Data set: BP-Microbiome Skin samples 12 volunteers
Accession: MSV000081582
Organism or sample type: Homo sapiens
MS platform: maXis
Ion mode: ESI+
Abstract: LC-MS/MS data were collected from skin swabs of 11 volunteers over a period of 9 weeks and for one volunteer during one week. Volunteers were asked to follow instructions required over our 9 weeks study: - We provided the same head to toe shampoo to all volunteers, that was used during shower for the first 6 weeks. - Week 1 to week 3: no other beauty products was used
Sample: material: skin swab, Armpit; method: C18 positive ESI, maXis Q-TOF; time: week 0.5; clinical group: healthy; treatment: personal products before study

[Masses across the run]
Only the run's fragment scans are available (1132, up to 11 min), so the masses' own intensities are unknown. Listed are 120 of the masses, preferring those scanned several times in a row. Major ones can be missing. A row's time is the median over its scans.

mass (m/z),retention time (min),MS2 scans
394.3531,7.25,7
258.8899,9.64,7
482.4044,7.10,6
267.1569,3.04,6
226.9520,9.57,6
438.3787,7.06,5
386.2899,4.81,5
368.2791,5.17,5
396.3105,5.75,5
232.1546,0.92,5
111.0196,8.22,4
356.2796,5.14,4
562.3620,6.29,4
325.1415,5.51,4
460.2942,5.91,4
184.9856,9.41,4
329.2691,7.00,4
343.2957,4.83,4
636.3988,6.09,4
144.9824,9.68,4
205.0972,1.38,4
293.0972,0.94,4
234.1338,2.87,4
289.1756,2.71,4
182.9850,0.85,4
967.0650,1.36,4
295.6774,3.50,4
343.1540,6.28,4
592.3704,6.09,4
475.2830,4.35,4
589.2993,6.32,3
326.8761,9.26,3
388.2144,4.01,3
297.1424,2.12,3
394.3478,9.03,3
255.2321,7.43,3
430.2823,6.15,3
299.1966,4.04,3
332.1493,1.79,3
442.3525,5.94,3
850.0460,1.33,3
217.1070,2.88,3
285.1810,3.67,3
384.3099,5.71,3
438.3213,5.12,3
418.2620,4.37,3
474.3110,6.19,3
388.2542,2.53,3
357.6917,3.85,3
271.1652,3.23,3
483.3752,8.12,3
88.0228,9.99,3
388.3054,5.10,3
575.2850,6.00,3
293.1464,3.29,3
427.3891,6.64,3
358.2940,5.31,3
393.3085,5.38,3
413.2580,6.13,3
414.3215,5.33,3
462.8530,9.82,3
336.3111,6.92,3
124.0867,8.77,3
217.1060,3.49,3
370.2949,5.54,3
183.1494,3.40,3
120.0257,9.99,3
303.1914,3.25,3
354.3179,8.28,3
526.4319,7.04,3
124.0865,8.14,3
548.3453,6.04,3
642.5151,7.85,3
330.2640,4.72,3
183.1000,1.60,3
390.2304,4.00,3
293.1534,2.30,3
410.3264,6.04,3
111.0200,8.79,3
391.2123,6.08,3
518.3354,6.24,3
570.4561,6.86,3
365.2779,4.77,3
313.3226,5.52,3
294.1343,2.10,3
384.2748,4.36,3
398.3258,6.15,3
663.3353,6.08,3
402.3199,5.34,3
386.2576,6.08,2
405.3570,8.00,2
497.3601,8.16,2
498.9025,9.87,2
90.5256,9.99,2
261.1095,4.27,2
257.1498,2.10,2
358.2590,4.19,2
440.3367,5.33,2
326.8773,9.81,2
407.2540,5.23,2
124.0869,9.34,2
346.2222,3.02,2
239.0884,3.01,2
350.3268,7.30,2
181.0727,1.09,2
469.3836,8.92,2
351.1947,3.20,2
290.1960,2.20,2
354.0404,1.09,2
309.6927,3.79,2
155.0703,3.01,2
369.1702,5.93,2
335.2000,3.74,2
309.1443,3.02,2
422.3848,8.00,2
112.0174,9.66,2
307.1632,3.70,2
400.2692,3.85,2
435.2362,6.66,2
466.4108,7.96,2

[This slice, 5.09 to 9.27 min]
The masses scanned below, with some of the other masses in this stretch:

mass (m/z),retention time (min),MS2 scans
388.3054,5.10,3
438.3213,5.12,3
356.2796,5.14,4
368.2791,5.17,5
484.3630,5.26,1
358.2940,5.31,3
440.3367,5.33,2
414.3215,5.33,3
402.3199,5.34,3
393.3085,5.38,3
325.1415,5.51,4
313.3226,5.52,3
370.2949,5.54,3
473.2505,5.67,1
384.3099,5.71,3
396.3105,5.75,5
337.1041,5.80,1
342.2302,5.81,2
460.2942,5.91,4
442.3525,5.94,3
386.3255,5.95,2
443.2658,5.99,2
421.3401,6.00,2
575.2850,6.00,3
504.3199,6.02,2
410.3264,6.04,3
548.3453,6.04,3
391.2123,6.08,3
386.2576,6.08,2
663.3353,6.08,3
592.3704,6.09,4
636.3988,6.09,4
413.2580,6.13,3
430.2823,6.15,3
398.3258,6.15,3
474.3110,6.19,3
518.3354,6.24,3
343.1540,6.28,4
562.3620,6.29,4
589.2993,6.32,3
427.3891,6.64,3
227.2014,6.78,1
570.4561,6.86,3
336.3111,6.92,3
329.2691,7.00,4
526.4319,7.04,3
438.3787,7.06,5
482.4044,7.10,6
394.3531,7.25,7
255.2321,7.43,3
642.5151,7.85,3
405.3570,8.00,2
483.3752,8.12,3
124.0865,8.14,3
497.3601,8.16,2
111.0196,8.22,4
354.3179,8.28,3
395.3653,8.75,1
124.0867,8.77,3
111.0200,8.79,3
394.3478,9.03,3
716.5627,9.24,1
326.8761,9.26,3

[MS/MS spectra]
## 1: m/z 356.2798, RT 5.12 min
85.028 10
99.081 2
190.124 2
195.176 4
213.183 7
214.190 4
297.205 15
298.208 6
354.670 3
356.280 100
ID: Level 3: CAR 13:1 | C20H37NO4 | [M+H]+.
Peak assignments: 356.280 = C20H38NO4+ (precursor); 297.205 = C17H29O4+; 213.183 = C13H25O2+; 190.124 = C12H16NO+; 99.081 = C6H11O+; 85.028 = C4H5O2+

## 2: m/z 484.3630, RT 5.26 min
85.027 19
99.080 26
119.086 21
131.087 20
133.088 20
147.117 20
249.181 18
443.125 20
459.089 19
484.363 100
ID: Best ion formula, uncertain: C27H50NO6+.

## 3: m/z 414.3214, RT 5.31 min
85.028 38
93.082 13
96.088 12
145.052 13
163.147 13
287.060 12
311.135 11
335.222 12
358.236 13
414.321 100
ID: Level 3: CAR 16:1;O | C23H43NO5 | [M+H]+. The places of the oxygens and of any double bond are not determined.
Peak assignments: 414.321 = C23H44NO5+ (precursor); 163.147 = C12H19+; 85.028 = C4H5O2+

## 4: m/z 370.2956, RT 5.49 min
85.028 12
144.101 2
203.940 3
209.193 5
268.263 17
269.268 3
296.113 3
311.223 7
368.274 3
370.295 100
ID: acylcarnitine; CAR 14:1; C21H39NO4; [M+H]+. Double-bond position and branching are not determined.
Peak assignments: 370.295 = C21H40NO4+ (precursor); 311.223 = C18H31O4+; 268.263 = C17H34NO+; 144.101 = C7H14NO2+; 85.028 = C4H5O2+

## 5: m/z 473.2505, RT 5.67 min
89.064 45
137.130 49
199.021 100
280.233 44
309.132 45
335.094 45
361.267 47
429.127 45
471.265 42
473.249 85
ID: Best ion formula, uncertain: C25H38NaO7+. This ion alone may not settle the call. Much of the strong signal is not assigned to this ion.

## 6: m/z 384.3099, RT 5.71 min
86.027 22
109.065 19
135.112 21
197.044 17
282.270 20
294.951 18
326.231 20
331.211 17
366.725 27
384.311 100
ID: Best ion formula, uncertain: C22H42NO4+. A better scan would help confirm this. Much of the strong signal is not assigned to this ion.

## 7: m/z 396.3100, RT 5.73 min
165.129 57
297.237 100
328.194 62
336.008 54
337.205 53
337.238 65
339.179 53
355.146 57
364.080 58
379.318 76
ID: Precursor loses C3H9N to 337.238. Small ions: 165.129 C11H17O+.

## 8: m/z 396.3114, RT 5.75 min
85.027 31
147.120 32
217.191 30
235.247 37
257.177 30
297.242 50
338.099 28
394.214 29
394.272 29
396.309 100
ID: Best ion formula, uncertain: C23H42NO4+. Much of the strong signal is not assigned to this ion.

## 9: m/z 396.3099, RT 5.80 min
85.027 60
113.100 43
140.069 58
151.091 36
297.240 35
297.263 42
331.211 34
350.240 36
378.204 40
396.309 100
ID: Best ion formula, uncertain: C23H42NO4+. A better scan would help confirm this. Much of the strong signal is not assigned to this ion.

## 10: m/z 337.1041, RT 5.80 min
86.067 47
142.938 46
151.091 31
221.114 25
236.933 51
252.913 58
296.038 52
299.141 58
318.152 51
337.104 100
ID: Best ion formula, uncertain: C18H18NaO5+. This ion alone may not settle the call. Much of the strong signal is not assigned to this ion.

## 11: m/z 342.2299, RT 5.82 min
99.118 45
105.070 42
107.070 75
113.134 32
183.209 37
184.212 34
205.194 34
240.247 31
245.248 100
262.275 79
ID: Small ions: 113.134 C8H17+, 107.070 C4H11O3+, 105.070 C8H9+, 99.118 C7H15+.

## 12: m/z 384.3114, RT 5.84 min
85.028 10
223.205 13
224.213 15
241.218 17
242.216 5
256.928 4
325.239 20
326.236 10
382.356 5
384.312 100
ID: Composition C22H42NO4+; not identified further. Estimated probability 0.91.
Peak assignments: 384.312 = C22H42NO4+ (precursor); 325.239 = C19H33O4+; 241.218 = C15H29O2+; 223.205 = C15H27O+; 85.028 = C4H5O2+

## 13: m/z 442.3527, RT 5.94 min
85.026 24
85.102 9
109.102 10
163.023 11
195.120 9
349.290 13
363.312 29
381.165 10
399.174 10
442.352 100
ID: Best ion formula, uncertain: C25H48NO5+.

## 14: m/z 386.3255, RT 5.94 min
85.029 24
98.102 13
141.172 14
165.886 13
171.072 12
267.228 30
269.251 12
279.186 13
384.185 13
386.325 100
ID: Best ion formula, uncertain: C22H44NO4+. A better scan would help confirm this. Much of the strong signal is not assigned to this ion.

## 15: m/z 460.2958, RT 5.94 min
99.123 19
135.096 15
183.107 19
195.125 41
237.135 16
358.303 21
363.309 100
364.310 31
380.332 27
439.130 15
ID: Precursor loses HPO3 to 380.332.

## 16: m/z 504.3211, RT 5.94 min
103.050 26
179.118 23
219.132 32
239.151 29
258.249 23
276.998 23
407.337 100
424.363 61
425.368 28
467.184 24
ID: Best ion formula, uncertain: C22H50NO9S+. A better scan would help confirm this. Much of the strong signal is not assigned to this ion.

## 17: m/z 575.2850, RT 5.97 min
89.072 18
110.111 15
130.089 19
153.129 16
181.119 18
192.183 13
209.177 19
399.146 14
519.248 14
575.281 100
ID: Small ions: 153.129 C10H17O+, 89.072 C3H9N2O+.

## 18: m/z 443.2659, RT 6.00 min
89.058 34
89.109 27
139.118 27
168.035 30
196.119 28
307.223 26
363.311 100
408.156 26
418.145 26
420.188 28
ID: Precursor loses SO3 to 363.311. Small ions: 89.058 C4H9O2+. Possible markers: 89.058 (polyethylene glycol unit).

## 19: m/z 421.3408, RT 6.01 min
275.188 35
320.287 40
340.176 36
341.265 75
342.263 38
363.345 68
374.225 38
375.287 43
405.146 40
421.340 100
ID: Best ion formula, uncertain: C23H46N2NaO3+. A better scan would help confirm this. Much of the strong signal is not assigned to this ion.

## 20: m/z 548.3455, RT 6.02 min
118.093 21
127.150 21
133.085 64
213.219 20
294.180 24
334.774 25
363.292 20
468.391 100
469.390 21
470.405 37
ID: Best ion formula, uncertain: C24H54NO10S+. A better scan would help confirm this.

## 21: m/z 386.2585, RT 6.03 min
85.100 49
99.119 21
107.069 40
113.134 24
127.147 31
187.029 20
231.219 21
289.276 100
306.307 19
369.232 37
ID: Best ion formula, uncertain: C17H40NO6S+. This ion alone may not settle the call. Estimated probability 0.63.
Peak assignments: 369.232 = C17H37O6S+; 187.029 = C4H11O6S+; 127.147 = C9H19+; 113.134 = C8H17+; 107.069 = C4H11O3+; 85.100 = C6H13+

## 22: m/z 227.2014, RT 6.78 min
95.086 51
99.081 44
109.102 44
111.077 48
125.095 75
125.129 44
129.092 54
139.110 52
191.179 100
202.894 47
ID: Composition C14H27O2+; not identified further. Estimated probability 0.97.
Peak assignments: 191.179 = C14H23+; 139.110 = C9H15O+; 129.092 = C7H13O2+; 125.095 = C8H13O+; 109.102 = C8H13+; 99.081 = C6H11O+; 95.086 = C7H11+

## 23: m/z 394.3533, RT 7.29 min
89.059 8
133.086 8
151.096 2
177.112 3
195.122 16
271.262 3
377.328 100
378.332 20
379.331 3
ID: Ion C21H48NO5+, likely [M+NH4]+ of C21H44O5; structure open. Estimated probability 0.90. Likely class: Organooxygen compounds.
Ranked candidates for C21H44O5 [M+NH4]+: 2-[2-[2-(2-tridecoxyethoxy)ethoxy]ethoxy]ethanol, CCCCCCCCCCCCCOCCOCCOCCOCCO, p=25%; 2-[2-[2-[2-(11-methyldodecoxy)ethoxy]ethoxy]ethoxy]ethanol, CC(C)CCCCCCCCCCOCCOCCOCCOCCO, p=3%; other, p=72%
Peak assignments: 377.328 = C21H45O5+; 195.122 = C8H19O5+

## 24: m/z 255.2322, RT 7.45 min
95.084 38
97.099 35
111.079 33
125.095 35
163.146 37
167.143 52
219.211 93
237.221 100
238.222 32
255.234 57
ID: Composition C16H31O2+; not identified further. Estimated probability 1.00.
Peak assignments: 255.234 = C16H31O2+ (precursor); 237.221 = C16H29O+; 219.211 = C16H27+; 167.143 = C11H19O+; 125.095 = C8H13O+; 111.079 = C7H11O+; 95.084 = C7H11+

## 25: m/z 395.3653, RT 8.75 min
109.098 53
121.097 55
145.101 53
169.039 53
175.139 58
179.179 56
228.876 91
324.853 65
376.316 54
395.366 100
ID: Best ion formula, uncertain: C29H47+. A better scan would help confirm this. Much of the strong signal is not assigned to this ion.

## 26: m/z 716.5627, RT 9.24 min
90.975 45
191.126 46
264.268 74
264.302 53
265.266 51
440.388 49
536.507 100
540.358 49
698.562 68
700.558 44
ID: Best ion formula, uncertain: C40H78NO9+. A better scan would help confirm this. Much of the strong signal is not assigned to this ion.

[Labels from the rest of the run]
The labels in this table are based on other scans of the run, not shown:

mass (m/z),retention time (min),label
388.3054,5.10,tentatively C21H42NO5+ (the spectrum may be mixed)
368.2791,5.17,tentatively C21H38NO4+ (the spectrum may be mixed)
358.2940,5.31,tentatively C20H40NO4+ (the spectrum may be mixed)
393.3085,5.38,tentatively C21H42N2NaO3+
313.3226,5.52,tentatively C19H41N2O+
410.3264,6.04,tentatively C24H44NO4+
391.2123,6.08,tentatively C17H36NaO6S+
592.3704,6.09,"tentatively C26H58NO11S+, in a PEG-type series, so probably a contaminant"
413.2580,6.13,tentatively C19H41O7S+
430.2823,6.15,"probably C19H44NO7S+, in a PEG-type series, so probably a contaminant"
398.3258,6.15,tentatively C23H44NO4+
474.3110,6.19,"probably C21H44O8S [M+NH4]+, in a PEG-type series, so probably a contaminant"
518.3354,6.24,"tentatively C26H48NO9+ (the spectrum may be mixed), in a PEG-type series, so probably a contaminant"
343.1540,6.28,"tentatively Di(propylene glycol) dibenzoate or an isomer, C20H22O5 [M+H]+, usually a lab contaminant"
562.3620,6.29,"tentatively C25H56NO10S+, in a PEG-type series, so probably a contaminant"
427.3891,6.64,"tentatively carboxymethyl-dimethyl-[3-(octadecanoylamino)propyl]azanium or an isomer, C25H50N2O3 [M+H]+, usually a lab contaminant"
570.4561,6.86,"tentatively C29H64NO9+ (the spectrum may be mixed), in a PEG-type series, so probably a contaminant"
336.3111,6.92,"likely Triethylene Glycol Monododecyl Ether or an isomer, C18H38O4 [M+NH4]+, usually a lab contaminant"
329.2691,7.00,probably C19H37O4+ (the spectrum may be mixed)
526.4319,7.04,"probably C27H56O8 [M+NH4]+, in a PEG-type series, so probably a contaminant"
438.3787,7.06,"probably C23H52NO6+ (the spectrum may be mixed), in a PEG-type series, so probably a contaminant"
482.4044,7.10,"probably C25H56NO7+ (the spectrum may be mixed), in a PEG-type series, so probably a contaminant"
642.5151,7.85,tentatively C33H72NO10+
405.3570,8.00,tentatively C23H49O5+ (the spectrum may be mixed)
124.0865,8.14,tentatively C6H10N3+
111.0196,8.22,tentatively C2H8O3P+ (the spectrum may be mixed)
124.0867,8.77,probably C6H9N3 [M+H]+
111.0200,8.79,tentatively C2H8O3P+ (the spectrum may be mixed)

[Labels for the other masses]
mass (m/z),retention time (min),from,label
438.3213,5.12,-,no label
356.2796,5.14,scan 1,"CAR 13:1, C20H37NO4 [M+H]+"
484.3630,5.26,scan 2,tentatively C27H50NO6+
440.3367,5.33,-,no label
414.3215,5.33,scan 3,"CAR 16:1;O, C23H43NO5 [M+H]+"
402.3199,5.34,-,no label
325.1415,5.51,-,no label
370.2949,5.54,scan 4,"CAR 14:1, C21H39NO4 [M+H]+"
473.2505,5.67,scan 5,tentatively C25H38NaO7+ (the spectrum may be mixed)
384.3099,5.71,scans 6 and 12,tentatively C22H42NO4+ (the spectrum may be mixed)
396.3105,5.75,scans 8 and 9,tentatively C23H42NO4+ (the spectrum may be mixed)
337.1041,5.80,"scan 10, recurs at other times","tentatively C18H18NaO5+ (the spectrum may be mixed) (perhaps background, or a peak's tail)"
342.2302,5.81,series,"probably an ethoxylated polymer, in a series 44.026 Da apart in neutral mass"
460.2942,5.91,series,"probably an ethoxylated polymer, in a series 44.026 Da apart in neutral mass"
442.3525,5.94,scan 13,tentatively C25H48NO5+
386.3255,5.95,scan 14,tentatively C22H44NO4+ (the spectrum may be mixed)
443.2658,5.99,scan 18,no label
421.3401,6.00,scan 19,tentatively C23H46N2NaO3+ (the spectrum may be mixed)
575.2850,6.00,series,"probably an ethoxylated polymer, in a series 44.026 Da apart in neutral mass"
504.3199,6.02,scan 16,"tentatively C22H50NO9S+ (the spectrum may be mixed), in a PEG-type series, so probably a contaminant"
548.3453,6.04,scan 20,"tentatively C24H54NO10S+, in a PEG-type series, so probably a contaminant"
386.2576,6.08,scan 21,"tentatively C17H40NO6S+, in a PEG-type series, so probably a contaminant"
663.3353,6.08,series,"probably an ethoxylated polymer, in a series 44.026 Da apart in neutral mass"
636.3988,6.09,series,"probably an ethoxylated polymer, in a series 44.026 Da apart in neutral mass"
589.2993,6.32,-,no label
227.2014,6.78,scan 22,C14H27O2+
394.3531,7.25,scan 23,"probably C21H44O5 [M+NH4]+, in a PEG-type series, so probably a contaminant"
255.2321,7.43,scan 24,C16H31O2+
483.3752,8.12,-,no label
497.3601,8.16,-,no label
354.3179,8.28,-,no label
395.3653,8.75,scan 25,tentatively C29H47+ (the spectrum may be mixed)
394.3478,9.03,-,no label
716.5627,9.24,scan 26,tentatively C40H78NO9+ (the spectrum may be mixed)
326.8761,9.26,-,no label